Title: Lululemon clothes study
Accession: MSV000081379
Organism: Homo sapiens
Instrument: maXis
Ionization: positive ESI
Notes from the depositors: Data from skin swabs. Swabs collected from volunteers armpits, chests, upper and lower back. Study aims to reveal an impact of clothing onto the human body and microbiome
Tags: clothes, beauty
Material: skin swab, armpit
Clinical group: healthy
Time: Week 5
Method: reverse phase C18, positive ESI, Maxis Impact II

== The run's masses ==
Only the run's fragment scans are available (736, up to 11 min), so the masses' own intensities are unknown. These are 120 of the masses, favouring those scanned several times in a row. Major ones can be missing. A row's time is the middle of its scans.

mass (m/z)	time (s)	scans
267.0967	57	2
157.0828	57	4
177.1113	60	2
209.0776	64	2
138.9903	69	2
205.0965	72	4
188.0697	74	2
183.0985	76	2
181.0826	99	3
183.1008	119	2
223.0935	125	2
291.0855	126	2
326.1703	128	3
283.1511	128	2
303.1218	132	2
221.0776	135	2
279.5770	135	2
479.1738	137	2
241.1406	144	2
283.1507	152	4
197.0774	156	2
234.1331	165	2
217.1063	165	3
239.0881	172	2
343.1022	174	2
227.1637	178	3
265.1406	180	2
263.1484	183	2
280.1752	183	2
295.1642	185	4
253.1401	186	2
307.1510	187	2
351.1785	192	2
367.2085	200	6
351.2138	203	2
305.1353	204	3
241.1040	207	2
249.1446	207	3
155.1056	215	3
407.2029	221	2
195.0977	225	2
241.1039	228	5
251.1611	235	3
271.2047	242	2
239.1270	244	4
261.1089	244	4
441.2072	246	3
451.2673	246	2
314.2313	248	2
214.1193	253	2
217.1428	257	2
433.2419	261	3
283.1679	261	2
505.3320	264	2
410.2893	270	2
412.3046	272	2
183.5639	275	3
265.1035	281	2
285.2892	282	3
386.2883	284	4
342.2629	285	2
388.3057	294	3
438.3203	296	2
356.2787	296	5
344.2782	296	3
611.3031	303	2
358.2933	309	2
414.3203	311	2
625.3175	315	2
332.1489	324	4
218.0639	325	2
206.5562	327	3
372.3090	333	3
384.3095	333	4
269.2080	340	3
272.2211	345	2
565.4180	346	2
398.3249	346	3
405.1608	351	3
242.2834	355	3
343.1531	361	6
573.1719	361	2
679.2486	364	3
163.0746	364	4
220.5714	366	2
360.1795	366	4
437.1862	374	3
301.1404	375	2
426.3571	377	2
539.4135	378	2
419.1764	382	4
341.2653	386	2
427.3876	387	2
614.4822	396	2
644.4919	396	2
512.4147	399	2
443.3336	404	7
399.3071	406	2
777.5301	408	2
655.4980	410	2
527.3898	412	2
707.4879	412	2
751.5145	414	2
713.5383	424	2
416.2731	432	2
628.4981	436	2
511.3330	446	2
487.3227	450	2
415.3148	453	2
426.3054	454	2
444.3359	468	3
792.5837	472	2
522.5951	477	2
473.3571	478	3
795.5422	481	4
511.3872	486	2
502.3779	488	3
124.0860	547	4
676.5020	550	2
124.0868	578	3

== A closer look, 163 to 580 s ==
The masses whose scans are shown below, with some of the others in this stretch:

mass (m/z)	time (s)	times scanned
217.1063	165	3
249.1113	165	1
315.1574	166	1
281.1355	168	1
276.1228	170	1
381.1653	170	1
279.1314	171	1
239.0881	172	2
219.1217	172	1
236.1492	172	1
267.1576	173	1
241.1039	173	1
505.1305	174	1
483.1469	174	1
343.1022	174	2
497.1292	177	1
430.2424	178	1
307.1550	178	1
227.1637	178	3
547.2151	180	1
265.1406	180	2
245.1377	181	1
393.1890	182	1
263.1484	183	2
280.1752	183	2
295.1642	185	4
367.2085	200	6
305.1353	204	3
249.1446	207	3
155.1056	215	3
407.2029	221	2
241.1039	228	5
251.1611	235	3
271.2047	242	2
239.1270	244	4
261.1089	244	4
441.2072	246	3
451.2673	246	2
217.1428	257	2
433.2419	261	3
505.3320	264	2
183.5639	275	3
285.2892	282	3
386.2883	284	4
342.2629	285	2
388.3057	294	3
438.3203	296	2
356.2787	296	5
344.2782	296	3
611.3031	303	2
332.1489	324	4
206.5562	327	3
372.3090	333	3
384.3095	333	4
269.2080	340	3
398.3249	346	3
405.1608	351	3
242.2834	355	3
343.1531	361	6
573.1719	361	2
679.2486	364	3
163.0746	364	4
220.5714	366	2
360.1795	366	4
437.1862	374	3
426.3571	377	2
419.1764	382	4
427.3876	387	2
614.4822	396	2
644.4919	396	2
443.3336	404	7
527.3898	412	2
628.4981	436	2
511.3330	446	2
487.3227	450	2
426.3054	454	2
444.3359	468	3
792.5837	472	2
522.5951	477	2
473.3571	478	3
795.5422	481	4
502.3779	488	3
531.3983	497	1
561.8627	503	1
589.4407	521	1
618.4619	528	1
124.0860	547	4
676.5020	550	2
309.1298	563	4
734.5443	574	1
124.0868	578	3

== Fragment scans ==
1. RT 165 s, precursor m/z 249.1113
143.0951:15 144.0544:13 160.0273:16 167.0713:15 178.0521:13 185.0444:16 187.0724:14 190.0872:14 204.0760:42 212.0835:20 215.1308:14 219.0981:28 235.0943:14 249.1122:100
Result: The ion is C14H17O4+. A better scan would help confirm this. Much of the strong signal is not assigned to this ion.

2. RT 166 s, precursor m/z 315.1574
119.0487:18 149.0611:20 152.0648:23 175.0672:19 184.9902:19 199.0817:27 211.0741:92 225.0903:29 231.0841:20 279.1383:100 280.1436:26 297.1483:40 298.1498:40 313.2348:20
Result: Ion formula probably C19H23O4+. Much of the strong signal is not assigned to this ion.

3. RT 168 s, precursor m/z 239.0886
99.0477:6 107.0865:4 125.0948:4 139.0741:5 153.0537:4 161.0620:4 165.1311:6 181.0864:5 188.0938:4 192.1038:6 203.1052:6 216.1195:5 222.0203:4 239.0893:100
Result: Ion formula probably C10H16NaO5+. Another ion of the same compound would help confirm this.

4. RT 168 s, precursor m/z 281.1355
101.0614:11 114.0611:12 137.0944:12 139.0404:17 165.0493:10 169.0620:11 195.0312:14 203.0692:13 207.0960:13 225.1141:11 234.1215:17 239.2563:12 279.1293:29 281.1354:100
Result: Ion formula probably C15H21O5+. A better scan would help confirm this.

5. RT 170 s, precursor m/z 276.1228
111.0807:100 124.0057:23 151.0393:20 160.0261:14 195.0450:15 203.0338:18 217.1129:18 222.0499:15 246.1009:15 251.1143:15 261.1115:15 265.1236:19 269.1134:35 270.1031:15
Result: Ion formula probably C15H18NO4+. Much of the strong signal is not assigned to this ion.

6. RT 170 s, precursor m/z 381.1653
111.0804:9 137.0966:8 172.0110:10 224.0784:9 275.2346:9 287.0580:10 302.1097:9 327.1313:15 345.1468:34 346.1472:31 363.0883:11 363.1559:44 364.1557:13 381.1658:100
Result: Losses from the precursor: H2O to 363.1559, 2 H2O to 345.1468, 3 H2O to 327.1313. No formula scored well. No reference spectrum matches.

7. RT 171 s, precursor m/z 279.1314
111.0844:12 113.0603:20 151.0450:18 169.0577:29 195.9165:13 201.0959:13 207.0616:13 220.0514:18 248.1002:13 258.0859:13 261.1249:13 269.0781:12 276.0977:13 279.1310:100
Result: The ion is C12H20N2NaO4+. Another ion of the same compound would help confirm this.

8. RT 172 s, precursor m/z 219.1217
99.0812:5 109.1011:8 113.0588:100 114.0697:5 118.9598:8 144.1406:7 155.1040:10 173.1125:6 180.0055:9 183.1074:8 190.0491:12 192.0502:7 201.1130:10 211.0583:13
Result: Ion formula probably C10H19O5+.
Peak formulas, by exact mass:
- 201.1130 C10H17O4+ (loss of H2O)
- 113.0588 C6H9O2+
- 109.1011 C8H13+
- 99.0812 C6H11O+

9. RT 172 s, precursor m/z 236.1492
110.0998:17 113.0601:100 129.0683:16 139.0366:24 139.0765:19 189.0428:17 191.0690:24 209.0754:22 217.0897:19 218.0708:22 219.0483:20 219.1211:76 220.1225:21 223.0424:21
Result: The ion is C10H22NO5+. A better scan would help confirm this.

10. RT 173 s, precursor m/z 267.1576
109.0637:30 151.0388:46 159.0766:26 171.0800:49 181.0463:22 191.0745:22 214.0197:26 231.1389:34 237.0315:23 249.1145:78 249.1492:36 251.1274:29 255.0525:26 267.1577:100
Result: Ion formula probably C15H23O4+. Much of the strong signal is not assigned to this ion.

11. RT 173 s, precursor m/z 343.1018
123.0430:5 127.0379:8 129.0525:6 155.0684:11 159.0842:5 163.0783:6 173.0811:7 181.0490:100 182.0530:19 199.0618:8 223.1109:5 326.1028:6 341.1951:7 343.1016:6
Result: C15H19O9+; most likely C15H18O9 as [M+H]+. No structure assigned.
Peak formulas, by exact mass:
- 343.1016 C15H19O9+ precursor
- 199.0618 C9H11O5+
- 181.0490 C9H9O4+
- 173.0811 C8H13O4+
- 127.0379 C6H7O3+
- 123.0430 C7H7O2+

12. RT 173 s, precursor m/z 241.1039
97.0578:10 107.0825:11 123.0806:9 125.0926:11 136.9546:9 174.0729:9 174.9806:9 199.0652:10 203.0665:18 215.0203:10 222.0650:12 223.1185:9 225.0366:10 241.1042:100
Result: Ion formula probably C10H18NaO5+. Another ion of the same compound would help confirm this.

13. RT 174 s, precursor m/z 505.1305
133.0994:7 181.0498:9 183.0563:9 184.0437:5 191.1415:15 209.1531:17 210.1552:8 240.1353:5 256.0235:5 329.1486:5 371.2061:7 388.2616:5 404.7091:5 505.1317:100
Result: The ion is C22H26NaO12+. Another ion of the same compound would help confirm this.

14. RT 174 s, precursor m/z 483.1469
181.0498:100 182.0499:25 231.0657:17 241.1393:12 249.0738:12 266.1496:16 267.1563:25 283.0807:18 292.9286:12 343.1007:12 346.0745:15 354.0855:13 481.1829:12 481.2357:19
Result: The ion is C22H27O12+. A better scan would help confirm this.

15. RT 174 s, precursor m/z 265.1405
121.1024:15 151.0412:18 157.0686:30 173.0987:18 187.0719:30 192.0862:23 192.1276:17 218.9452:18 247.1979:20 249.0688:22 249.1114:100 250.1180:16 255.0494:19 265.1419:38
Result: Ion formula probably C13H22NaO4+. Another ion of the same compound would help confirm this.

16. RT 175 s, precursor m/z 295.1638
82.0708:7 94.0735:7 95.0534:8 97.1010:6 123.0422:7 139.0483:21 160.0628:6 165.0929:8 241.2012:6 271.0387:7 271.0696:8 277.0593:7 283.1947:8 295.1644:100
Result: The ion is C15H23N2O4+. A better scan would help confirm this.

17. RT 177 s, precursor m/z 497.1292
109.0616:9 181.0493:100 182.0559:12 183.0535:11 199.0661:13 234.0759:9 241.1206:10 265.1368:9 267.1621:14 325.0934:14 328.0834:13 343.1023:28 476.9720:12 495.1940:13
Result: Ion formula probably C22H25O13+.
Peak formulas, by exact mass:
- 343.1023 C15H19O9+
- 325.0934 C15H17O8+
- 241.1206 C16H17O2+
- 181.0493 C9H9O4+
Structure candidates for C22H24O13 [M+H]+, most likely first:
- COc1cc(C(=O)OCC2OC(Oc3ccc(O)c(C(=O)O)c3)C(O)C(O)C2O)cc(OC)c1O: 0.06
- COc1cc(C(=O)OCC2OC(Oc3cc(C(=O)O)ccc3O)C(O)C(O)C2O)cc(OC)c1O: 0.04
- something else: 0.90

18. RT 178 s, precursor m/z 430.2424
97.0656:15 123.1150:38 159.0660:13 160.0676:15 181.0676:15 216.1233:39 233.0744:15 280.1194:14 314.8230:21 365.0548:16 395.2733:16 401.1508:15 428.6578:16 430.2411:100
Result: Ion formula probably C21H36NO8+. A better scan would help confirm this. Much of the strong signal is not assigned to this ion.

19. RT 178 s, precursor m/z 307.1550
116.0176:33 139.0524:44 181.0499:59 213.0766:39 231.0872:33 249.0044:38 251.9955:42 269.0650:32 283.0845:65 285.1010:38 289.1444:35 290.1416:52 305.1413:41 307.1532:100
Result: Losses from the precursor: H2O to 289.1444. No formula scored well. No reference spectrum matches.

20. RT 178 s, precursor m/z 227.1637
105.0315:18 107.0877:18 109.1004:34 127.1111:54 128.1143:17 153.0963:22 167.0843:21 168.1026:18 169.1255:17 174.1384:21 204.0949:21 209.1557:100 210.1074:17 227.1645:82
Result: Ion formula probably C13H23O3+.

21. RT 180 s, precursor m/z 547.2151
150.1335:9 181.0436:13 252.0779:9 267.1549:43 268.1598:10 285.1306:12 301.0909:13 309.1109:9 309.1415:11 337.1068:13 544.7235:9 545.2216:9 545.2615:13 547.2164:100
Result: Ion formula probably C26H36NaO11+. Another ion of the same compound would help confirm this.
Peak formulas, by exact mass:
- 547.2164 C26H36NaO11+ precursor
- 309.1109 C17H18NaO4+
- 267.1549 C13H24NaO4+

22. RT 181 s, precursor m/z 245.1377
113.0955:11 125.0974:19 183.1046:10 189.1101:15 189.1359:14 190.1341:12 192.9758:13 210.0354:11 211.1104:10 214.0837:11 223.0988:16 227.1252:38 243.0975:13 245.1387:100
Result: Ion formula probably C12H21O5+. A better scan would help confirm this.

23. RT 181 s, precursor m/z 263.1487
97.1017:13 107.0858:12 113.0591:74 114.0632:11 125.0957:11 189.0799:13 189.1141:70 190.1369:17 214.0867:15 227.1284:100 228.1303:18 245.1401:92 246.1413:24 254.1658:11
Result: C12H23O6+; most likely C12H22O6 as [M+H]+. No structure assigned.
Peak formulas, by exact mass:
- 245.1401 C12H21O5+ (loss of H2O)
- 227.1284 C12H19O4+ (loss of 2 H2O)
- 189.1141 C9H17O4+ (loss of C3H6O2)
- 125.0957 C8H13O+
- 113.0591 C6H9O2+
- 107.0858 C8H11+
- 97.1017 C7H13+

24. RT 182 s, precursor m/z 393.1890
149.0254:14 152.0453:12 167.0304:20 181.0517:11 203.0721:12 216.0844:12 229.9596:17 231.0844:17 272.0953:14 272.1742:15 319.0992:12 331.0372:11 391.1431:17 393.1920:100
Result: Ion formula probably C19H30NaO7+. Another ion of the same compound would help confirm this.

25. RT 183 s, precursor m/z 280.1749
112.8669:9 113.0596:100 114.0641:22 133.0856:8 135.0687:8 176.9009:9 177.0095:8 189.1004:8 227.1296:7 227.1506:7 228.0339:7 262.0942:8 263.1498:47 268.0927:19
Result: Elutes with scan 23, and the two masses fit one molecule, C12H22O6, as [M+H]+ there and [M+NH4]+ here. The ion is then C12H26NO6+.
Peak formulas, by exact mass:
- 263.1498 C12H23O6+ (loss of NH3)
- 227.1296 C12H19O4+ (loss of 2 H2O + NH3)
- 133.0856 C6H13O3+
- 113.0596 C6H9O2+

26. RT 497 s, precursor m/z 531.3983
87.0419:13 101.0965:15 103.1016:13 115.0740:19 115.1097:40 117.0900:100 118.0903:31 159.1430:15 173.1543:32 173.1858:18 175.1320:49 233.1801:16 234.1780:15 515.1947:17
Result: No formula scored well. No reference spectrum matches.

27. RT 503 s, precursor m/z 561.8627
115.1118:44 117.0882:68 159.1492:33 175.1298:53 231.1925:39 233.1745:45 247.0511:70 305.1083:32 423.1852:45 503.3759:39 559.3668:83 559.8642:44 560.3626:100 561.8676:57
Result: No formula scored well. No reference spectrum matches.

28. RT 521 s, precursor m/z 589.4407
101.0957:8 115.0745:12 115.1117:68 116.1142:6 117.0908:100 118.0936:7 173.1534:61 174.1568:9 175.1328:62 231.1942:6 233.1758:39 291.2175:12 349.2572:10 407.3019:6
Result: Tentative formulas, best first: C31H61N2O8+ 0.30. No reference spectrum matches.

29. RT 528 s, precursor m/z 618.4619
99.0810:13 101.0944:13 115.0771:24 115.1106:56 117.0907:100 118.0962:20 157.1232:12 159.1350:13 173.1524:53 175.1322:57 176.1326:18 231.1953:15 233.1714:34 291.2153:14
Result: By mass alone: 115.0771 C6H11O2+. No formula scored well. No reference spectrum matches.

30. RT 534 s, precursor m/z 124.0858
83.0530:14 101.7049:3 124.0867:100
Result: The ion is C6H10N3+. A better scan would help confirm this.

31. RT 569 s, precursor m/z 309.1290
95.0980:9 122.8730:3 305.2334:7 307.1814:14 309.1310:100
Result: Ion formula probably C14H22NaO6+. Another ion of the same compound would help confirm this.

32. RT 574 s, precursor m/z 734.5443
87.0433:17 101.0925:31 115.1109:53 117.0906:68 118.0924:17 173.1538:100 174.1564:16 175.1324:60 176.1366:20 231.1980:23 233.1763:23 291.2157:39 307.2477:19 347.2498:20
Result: By mass alone: 87.0433 C4H7O2+. No formula scored well. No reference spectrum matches.

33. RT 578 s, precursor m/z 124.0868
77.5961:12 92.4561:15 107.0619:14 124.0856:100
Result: The ion is C6H10N3+. A better scan would help confirm this.

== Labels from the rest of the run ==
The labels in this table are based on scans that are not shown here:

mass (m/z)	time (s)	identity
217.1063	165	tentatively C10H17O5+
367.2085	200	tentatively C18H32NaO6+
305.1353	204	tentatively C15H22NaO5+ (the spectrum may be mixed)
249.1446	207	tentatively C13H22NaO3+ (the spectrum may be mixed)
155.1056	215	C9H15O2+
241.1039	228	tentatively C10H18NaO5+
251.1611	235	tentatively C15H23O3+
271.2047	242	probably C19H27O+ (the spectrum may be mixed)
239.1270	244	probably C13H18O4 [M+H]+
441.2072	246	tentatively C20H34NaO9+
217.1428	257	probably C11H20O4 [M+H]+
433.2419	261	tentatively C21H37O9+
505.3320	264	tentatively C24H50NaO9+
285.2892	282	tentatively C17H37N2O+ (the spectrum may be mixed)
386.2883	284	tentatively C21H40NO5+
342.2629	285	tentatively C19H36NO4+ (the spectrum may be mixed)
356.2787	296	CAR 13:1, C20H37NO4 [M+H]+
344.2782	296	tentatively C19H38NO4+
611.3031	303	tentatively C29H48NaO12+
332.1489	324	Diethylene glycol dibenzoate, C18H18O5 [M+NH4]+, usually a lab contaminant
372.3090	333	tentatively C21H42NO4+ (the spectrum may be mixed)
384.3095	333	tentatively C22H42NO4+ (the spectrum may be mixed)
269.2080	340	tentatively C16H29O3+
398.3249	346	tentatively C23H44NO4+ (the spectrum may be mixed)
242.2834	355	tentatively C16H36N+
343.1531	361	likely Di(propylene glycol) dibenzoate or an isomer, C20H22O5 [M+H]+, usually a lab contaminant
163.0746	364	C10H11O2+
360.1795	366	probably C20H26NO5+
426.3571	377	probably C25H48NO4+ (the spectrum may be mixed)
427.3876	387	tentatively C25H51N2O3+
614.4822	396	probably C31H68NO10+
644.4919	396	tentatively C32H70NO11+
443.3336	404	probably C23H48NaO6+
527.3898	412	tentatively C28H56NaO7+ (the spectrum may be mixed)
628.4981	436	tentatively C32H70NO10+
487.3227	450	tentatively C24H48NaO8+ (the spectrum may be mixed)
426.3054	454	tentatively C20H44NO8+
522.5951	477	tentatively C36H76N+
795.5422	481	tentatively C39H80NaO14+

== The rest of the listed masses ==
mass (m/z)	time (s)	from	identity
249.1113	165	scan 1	probably C14H17O4+ (the spectrum may be mixed)
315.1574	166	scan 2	tentatively C19H23O4+ (the spectrum may be mixed)
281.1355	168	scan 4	tentatively C15H21O5+
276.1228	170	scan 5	tentatively C15H18NO4+ (the spectrum may be mixed)
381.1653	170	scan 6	unlabelled
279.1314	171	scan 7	probably C12H20N2NaO4+
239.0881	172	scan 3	tentatively C10H16NaO5+
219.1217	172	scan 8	tentatively C10H19O5+
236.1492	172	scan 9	probably C10H22NO5+
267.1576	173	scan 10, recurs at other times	tentatively C15H23O4+ (the spectrum may be mixed) (perhaps background, or a peak's tail)
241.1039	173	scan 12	tentatively C10H18NaO5+
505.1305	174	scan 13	probably C22H26NaO12+
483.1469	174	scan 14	probably C22H27O12+
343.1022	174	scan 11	probably C15H18O9 [M+H]+
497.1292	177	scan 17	tentatively C22H25O13+
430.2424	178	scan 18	tentatively C21H36NO8+ (the spectrum may be mixed)
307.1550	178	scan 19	unlabelled
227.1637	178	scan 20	tentatively C13H23O3+
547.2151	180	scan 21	tentatively C26H36NaO11+
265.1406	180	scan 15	tentatively C13H22NaO4+
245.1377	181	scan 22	tentatively C12H21O5+
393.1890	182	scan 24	tentatively C19H30NaO7+
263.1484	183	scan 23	probably C12H22O6 [M+H]+
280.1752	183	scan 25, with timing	probably [M+NH4]+ of the molecule that gives 263.1484 (C12H22O6)
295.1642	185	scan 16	probably C15H23N2O4+
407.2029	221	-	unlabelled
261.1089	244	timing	probably [M+Na]+ of the molecule that gives 239.1270 (C13H18O4)
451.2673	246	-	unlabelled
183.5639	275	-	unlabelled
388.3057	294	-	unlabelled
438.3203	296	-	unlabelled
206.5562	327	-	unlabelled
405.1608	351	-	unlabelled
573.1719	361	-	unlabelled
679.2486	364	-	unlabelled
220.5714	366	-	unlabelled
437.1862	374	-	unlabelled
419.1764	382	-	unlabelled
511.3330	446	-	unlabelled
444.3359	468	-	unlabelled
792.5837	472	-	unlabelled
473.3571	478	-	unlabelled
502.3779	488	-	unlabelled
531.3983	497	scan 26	unlabelled
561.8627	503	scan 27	unlabelled
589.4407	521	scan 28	unlabelled
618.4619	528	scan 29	unlabelled
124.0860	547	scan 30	probably C6H10N3+
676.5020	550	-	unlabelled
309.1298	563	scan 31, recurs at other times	tentatively C14H22NaO6+ (perhaps background, or a peak's tail)
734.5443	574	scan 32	unlabelled
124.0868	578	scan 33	probably C6H10N3+

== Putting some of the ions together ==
- At 183 s, 2 masses probably come from one molecule, C12H22O6: 263.1484 [M+H]+ and 280.1752 [M+NH4]+.
- At 244 s, 2 masses probably come from one molecule, C13H18O4: 239.1270 [M+H]+ and 261.1089 [M+Na]+.